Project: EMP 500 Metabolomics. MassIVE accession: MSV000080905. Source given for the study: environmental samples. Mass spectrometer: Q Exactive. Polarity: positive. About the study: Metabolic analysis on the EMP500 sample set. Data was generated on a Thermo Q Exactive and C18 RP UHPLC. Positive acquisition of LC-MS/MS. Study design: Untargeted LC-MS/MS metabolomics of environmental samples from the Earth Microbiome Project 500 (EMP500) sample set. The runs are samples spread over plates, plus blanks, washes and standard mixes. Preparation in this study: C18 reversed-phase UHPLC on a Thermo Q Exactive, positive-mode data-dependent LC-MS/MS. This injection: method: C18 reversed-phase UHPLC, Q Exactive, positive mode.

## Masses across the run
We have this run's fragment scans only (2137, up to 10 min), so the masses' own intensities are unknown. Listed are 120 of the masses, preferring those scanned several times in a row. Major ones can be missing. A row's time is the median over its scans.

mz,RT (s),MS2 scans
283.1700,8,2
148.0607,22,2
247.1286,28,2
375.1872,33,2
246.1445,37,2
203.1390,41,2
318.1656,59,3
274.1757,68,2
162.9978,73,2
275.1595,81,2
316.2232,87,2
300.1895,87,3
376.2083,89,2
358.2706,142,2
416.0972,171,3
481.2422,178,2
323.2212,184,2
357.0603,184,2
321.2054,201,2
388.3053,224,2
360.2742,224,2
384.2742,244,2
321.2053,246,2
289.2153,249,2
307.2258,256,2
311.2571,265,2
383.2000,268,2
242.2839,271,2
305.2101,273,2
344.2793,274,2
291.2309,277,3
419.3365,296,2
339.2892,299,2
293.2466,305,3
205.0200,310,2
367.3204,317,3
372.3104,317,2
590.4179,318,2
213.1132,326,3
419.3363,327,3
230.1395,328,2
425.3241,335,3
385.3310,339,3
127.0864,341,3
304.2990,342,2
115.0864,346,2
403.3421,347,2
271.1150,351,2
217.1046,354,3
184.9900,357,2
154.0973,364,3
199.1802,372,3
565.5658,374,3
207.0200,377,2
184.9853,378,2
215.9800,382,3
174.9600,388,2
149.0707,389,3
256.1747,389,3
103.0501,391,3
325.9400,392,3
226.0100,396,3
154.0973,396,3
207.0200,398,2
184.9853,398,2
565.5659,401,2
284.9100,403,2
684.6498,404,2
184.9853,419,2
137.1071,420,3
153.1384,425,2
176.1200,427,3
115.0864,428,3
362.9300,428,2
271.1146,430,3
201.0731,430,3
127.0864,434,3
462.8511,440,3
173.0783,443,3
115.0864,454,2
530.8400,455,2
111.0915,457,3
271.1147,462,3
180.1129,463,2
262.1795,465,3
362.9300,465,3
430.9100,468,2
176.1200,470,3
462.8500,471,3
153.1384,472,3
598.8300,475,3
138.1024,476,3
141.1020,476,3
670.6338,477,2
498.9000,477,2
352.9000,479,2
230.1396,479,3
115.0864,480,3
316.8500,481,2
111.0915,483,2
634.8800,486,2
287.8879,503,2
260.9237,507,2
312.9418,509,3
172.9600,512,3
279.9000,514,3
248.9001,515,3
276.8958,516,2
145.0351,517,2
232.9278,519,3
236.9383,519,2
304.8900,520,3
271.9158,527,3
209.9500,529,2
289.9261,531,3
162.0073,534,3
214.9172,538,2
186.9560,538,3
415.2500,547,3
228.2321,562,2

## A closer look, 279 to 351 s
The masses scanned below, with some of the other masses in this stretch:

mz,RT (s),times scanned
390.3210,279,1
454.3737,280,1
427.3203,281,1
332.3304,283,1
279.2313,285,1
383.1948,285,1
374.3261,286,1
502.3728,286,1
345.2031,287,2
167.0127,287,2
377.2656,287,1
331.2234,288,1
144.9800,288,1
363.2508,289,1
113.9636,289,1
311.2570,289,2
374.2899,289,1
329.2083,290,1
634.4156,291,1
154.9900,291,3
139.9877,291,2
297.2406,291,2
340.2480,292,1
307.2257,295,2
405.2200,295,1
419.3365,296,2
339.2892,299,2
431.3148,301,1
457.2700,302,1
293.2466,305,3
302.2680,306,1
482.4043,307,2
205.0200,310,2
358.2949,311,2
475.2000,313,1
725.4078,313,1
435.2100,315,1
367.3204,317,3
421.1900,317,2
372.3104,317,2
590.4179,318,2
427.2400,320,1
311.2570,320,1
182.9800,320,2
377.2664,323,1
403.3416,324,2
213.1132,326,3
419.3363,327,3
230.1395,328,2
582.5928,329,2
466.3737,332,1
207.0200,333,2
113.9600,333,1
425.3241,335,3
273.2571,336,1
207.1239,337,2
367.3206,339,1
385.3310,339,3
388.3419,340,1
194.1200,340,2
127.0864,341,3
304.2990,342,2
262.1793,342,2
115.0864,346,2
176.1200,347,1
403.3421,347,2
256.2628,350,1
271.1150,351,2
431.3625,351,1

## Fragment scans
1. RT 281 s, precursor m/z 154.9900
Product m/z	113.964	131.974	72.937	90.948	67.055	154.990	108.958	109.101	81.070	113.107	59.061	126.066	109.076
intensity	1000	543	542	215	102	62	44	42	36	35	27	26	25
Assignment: Reads as inorganic or metal-containing ion. (p = 0.80)

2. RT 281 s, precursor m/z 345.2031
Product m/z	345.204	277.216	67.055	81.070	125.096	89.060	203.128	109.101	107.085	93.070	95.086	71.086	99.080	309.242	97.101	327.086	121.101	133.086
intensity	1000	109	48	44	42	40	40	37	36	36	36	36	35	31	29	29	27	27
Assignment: Ion C19H30NaO4+, likely [M+Na]+ of C19H30O4; structure open. (p = 0.80).
Assigned peaks: 67.055 C5H7+ | 71.086 C5H11+ | 81.070 C6H9+ | 93.070 C7H9+ | 95.086 C7H11+ | 97.101 C7H13+ | 99.080 C6H11O+ | 107.085 C8H11+ | 109.101 C8H13+ | 121.101 C9H13+ | 125.096 C8H13O+ | 203.128 C10H19O4+ | 277.216 C18H29O2+ | 345.204 C19H30NaO4+ (precursor)

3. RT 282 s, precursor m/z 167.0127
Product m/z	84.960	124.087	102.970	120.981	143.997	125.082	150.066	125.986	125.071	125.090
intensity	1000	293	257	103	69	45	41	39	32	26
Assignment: Likely calcium adduct ion: CaC5H7N2O2+. (p = 0.89)

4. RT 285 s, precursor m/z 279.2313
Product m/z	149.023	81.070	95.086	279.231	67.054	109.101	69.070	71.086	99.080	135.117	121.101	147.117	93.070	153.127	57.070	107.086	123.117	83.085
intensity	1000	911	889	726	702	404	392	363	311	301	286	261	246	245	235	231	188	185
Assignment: Ion formula C18H31O2+; adduct and structure open. (p = 1.00). Likely class: Fatty Acyls.
Assigned peaks: 57.070 C4H9+ | 67.054 C5H7+ | 69.070 C5H9+ | 71.086 C5H11+ | 81.070 C6H9+ | 83.085 C6H11+ | 93.070 C7H9+ | 95.086 C7H11+ | 99.080 C6H11O+ | 107.086 C8H11+ | 109.101 C8H13+ | 121.101 C9H13+ | 123.117 C9H15+ | 135.117 C10H15+ | 147.117 C11H15+ | 153.127 C10H17O+ | 279.231 C18H31O2+ (precursor)

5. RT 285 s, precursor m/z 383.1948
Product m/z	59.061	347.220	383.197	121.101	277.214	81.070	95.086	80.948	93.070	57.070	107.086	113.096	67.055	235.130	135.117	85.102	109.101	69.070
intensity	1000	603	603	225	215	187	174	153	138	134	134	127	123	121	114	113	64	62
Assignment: Ion C19H33ClNaO4+, likely [M+Na]+ of C19H33ClO4; structure open. A better scan would help confirm this. (p = 0.82).
Assigned peaks: 57.070 C4H9+ | 67.055 C5H7+ | 69.070 C5H9+ | 81.070 C6H9+ | 85.102 C6H13+ | 93.070 C7H9+ | 95.086 C7H11+ | 107.086 C8H11+ | 109.101 C8H13+ | 113.096 C7H13O+ | 121.101 C9H13+ | 135.117 C10H15+ | 235.130 C12H20NaO3+ | 277.214 C16H30NaO2+ | 347.220 C19H32NaO4+ | 383.197 C19H33ClNaO4+ (precursor)

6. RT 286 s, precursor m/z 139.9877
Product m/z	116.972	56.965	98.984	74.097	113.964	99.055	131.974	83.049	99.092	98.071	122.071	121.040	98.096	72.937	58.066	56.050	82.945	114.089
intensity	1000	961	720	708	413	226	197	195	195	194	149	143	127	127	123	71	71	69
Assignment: Reads as inorganic or metal-containing ion. (p = 0.80)

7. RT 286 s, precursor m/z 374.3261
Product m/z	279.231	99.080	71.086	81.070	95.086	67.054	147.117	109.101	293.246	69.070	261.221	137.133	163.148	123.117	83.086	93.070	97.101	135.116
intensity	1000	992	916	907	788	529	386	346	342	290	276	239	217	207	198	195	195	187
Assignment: Ion C21H44NO4+, likely [M+NH4]+ of C21H40O4; structure open. (p = 0.88).
Assigned peaks: 67.054 C5H7+ | 69.070 C5H9+ | 71.086 C5H11+ | 81.070 C6H9+ | 83.086 C6H11+ | 93.070 C7H9+ | 95.086 C7H11+ | 97.101 C7H13+ | 99.080 C6H11O+ | 109.101 C8H13+ | 123.117 C9H15+ | 135.116 C10H15+ | 137.133 C10H17+ | 147.117 C11H15+ | 163.148 C12H19+ | 261.221 C18H29O+ | 279.231 C18H31O2+ | 293.246 C19H33O2+

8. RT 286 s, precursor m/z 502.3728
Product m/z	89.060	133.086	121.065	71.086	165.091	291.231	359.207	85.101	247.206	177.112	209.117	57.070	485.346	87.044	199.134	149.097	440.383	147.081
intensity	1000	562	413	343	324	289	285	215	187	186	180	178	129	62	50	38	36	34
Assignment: Ion C27H52NO7+, likely [M+NH4]+ of C27H48O7; structure open. (p = 0.97). Likely class: Benzene and substituted derivatives.
Assigned peaks: 57.070 C4H9+ | 71.086 C5H11+ | 85.101 C6H13+ | 87.044 C4H7O2+ | 121.065 C8H9O+ | 165.091 C10H13O2+ | 209.117 C12H17O3+ | 247.206 C17H27O+ | 359.207 C18H31O7+ | 485.346 C27H49O7+
Possible structures for C27H48O7 [M+NH4]+ (probability): CCCCCCC(C)(C)c1ccc(OCCOCCOCCOCCOCCOCCO)cc1: 21% | CCCCCCCCCc1ccc(OCCOCCOCCOCCOCCOCCO)cc1: 14% | none of these: 65%

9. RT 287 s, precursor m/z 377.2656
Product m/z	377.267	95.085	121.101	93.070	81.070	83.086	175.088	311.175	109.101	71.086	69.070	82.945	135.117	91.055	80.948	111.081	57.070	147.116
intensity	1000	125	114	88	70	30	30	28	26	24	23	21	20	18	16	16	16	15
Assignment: Best ion formula, uncertain: C23H37O4+. A better scan would help confirm this. (p = 0.83).
Assigned peaks: 57.070 C4H9+ | 69.070 C5H9+ | 71.086 C5H11+ | 81.070 C6H9+ | 83.086 C6H11+ | 91.055 C7H7+ | 93.070 C7H9+ | 95.085 C7H11+ | 109.101 C8H13+ | 111.081 C7H11O+ | 121.101 C9H13+ | 135.117 C10H15+ | 377.267 C23H37O4+ (precursor)

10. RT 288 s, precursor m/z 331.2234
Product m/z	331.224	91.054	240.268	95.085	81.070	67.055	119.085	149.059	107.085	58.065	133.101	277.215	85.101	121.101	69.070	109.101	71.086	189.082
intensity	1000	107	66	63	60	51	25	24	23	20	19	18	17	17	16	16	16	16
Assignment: Best ion formula, uncertain: C19H32NaO3+. This ion alone may not settle the call. (p = 0.77).
Assigned peaks: 67.055 C5H7+ | 69.070 C5H9+ | 71.086 C5H11+ | 81.070 C6H9+ | 85.101 C6H13+ | 91.054 C7H7+ | 95.085 C7H11+ | 107.085 C8H11+ | 109.101 C8H13+ | 119.085 C9H11+ | 121.101 C9H13+ | 133.101 C10H13+ | 149.059 C9H9O2+ | 331.224 C19H32NaO3+ (precursor)

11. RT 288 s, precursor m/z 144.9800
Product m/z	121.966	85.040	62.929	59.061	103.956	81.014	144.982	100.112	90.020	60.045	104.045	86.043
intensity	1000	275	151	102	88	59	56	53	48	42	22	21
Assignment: Unassigned.

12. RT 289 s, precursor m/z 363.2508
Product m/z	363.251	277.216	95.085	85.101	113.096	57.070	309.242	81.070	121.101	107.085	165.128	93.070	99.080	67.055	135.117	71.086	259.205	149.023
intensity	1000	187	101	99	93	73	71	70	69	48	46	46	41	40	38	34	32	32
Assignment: Best ion formula, uncertain: C22H35O4+. (p = 0.72).
Assigned peaks: 57.070 C4H9+ | 67.055 C5H7+ | 71.086 C5H11+ | 81.070 C6H9+ | 85.101 C6H13+ | 93.070 C7H9+ | 95.085 C7H11+ | 99.080 C6H11O+ | 107.085 C8H11+ | 113.096 C7H13O+ | 121.101 C9H13+ | 135.117 C10H15+ | 149.023 C8H5O3+ | 165.128 C11H17O+ | 259.205 C18H27O+ | 277.216 C18H29O2+ | 309.242 C19H33O3+ | 363.251 C22H35O4+ (precursor)

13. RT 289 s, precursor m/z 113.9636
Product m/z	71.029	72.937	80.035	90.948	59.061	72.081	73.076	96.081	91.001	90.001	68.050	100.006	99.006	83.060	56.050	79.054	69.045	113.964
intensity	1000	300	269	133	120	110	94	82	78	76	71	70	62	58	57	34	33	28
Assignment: No annotation.

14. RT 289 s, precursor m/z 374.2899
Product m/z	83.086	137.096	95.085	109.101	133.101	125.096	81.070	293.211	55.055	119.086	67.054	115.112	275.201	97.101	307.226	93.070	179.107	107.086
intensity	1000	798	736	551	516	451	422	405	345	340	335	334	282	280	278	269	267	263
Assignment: Ion C20H40NO5+, likely [M+NH4]+ of C20H36O5; structure open. (p = 0.81).
Assigned peaks: 55.055 C4H7+ | 67.054 C5H7+ | 81.070 C6H9+ | 83.086 C6H11+ | 93.070 C7H9+ | 95.085 C7H11+ | 97.101 C7H13+ | 107.086 C8H11+ | 109.101 C8H13+ | 115.112 C7H15O+ | 119.086 C9H11+ | 125.096 C8H13O+ | 133.101 C10H13+ | 137.096 C9H13O+ | 179.107 C11H15O2+ | 275.201 C18H27O2+ | 293.211 C18H29O3+ | 307.226 C19H31O3+

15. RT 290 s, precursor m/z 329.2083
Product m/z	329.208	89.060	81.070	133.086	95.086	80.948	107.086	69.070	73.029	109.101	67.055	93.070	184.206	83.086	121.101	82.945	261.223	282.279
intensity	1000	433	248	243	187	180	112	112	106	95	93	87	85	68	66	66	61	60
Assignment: Best ion formula, uncertain: C19H30NaO3+. (p = 0.65).
Assigned peaks: 67.055 C5H7+ | 69.070 C5H9+ | 73.029 C3H5O2+ | 81.070 C6H9+ | 83.086 C6H11+ | 93.070 C7H9+ | 95.086 C7H11+ | 107.086 C8H11+ | 109.101 C8H13+ | 121.101 C9H13+ | 261.223 C18H29O+ | 329.208 C19H30NaO3+ (precursor)

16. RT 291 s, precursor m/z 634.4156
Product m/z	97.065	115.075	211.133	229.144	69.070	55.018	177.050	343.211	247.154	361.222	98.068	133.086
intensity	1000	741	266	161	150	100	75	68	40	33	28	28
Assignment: Best ion formula, uncertain: C40H57O6+. The selected precursor is its M+1 isotope peak. (p = 0.56)

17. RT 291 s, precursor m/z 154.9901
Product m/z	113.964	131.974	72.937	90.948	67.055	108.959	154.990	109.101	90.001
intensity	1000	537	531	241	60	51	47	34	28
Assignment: Reads as inorganic or metal-containing ion. (p = 0.80)

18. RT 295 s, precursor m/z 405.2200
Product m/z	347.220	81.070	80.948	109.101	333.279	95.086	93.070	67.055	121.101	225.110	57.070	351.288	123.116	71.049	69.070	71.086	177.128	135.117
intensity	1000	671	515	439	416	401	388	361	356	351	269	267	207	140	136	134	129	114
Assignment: Fragments with one fitting formula: 135.117 C10H15+, 123.116 C9H15+, 121.101 C9H13+, 109.101 C8H13+, 95.086 C7H11+, 93.070 C7H9+, 81.070 C6H9+, 71.086 C5H11+, 71.049 C4H7O+, 69.070 C5H9+, 67.055 C5H7+, 57.070 C4H9+.

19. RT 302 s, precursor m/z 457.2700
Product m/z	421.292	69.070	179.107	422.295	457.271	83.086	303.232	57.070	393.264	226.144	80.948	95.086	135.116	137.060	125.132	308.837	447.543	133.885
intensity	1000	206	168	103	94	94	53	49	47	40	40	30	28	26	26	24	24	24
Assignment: Losses from the precursor: HCl to 421.292. Fragments with one fitting formula: 83.086 C6H11+, 69.070 C5H9+.

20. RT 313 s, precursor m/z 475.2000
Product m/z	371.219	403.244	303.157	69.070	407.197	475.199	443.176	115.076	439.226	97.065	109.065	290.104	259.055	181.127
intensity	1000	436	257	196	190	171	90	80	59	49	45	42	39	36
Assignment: Fragments with one fitting formula: 115.076 C6H11O2+, 69.070 C5H9+.

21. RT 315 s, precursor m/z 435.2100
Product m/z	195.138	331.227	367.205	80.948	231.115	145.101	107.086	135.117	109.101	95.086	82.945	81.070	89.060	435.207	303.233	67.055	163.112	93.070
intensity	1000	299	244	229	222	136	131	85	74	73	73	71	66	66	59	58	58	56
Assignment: Fragments with one fitting formula: 163.112 C11H15O+, 145.101 C11H13+, 135.117 C10H15+, 109.101 C8H13+, 107.086 C8H11+, 95.086 C7H11+, 93.070 C7H9+, 89.060 C4H9O2+, 81.070 C6H9+, 67.055 C5H7+.

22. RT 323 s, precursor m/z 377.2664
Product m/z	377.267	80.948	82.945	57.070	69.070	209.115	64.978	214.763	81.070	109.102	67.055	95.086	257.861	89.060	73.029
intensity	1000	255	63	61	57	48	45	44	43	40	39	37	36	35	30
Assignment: Best ion formula, uncertain: C21H38NaO4+. This ion alone may not settle the call.

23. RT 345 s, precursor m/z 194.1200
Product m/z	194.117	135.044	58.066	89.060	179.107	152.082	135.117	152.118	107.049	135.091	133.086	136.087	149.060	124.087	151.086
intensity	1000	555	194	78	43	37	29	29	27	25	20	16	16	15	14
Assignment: Ion C11H16NO2+, likely [M+H]+ of C11H15NO2; structure open. (p = 0.89).
Assigned peaks: 58.066 C3H8N+ | 107.049 C7H7O+ | 135.044 C8H7O2+ | 135.117 C10H15+ | 194.117 C11H16NO2+ (precursor)

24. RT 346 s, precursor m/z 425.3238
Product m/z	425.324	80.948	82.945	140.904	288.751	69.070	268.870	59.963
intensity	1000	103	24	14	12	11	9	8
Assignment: Ion formula C23H46NaO5+; adduct and structure open. This ion alone may not settle the call.

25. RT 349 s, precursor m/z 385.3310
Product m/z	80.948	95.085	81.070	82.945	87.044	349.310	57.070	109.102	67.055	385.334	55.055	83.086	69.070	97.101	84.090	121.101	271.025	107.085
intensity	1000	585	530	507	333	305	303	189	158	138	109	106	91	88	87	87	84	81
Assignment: Best ion formula, uncertain: C23H45O4+. (p = 0.77).
Assigned peaks: 55.055 C4H7+ | 57.070 C4H9+ | 67.055 C5H7+ | 69.070 C5H9+ | 81.070 C6H9+ | 83.086 C6H11+ | 87.044 C4H7O2+ | 95.085 C7H11+ | 97.101 C7H13+ | 107.085 C8H11+ | 109.102 C8H13+ | 121.101 C9H13+ | 349.310 C23H41O2+ | 385.334 C23H45O4+ (precursor)

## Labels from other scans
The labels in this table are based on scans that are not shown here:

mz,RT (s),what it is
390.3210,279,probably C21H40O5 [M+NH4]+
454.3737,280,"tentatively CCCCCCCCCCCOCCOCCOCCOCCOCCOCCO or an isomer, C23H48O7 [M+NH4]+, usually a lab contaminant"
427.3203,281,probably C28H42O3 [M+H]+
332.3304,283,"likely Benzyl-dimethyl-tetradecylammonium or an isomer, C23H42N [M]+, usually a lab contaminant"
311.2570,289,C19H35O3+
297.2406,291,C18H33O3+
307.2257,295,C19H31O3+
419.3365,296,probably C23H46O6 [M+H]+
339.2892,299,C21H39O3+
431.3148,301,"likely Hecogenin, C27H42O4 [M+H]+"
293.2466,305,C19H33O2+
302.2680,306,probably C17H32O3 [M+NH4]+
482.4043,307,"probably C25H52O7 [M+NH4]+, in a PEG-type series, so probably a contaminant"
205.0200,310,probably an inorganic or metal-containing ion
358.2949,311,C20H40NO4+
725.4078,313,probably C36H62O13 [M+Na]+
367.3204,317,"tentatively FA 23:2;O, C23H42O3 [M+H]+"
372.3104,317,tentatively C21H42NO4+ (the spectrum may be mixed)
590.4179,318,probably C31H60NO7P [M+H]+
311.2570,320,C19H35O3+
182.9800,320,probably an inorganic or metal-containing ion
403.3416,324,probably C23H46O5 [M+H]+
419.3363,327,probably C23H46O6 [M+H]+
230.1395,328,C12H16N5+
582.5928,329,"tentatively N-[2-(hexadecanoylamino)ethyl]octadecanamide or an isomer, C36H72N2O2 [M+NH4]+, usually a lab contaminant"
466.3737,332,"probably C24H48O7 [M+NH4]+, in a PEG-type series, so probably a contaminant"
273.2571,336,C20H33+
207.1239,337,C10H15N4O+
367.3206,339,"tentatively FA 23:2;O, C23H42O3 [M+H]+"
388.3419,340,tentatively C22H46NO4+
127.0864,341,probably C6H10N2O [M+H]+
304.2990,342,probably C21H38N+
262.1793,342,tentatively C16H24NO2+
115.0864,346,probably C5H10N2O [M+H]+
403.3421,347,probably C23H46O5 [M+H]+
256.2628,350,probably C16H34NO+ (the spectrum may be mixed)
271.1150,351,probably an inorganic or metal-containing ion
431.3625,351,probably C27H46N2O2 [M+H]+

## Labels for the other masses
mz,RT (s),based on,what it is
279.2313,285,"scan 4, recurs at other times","C18H31O2+ (perhaps background, or a peak's tail)"
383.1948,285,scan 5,probably C19H33ClO4 [M+Na]+
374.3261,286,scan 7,probably C21H40O4 [M+NH4]+
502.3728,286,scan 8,probably C27H48O7 [M+NH4]+
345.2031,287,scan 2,probably C19H30O4 [M+Na]+
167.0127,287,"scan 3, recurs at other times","probably a calcium adduct ion (perhaps background, or a peak's tail)"
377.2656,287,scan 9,tentatively C23H37O4+
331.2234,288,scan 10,tentatively C19H32NaO3+
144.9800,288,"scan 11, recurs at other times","unassigned (perhaps background, or a peak's tail)"
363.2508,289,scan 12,tentatively C22H35O4+
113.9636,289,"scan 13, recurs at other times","unassigned (perhaps background, or a peak's tail)"
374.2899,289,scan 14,probably C20H36O5 [M+NH4]+
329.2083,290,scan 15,tentatively C19H30NaO3+
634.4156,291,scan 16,perhaps an isotope peak of C40H57O6+
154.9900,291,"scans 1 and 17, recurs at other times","probably an inorganic or metal-containing ion (perhaps background, or a peak's tail)"
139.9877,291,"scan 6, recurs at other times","probably an inorganic or metal-containing ion (perhaps background, or a peak's tail)"
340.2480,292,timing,probably [M+NH4]+ of the molecule that gives 345.2031 (C19H30O4)
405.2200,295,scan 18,unassigned
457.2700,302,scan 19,unassigned
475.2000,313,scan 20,unassigned
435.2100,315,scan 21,unassigned
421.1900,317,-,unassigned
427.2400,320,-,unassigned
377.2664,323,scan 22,tentatively C21H38NaO4+
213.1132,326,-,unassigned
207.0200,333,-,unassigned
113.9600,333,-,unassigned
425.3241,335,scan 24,probably C23H46NaO5+
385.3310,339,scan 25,tentatively C23H45O4+
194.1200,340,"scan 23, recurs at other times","probably C11H15NO2 [M+H]+ (perhaps background, or a peak's tail)"
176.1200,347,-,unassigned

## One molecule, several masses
- At 287 s, 2 masses probably come from one molecule, C19H30O4: 345.2031 [M+Na]+ and 340.2480 [M+NH4]+.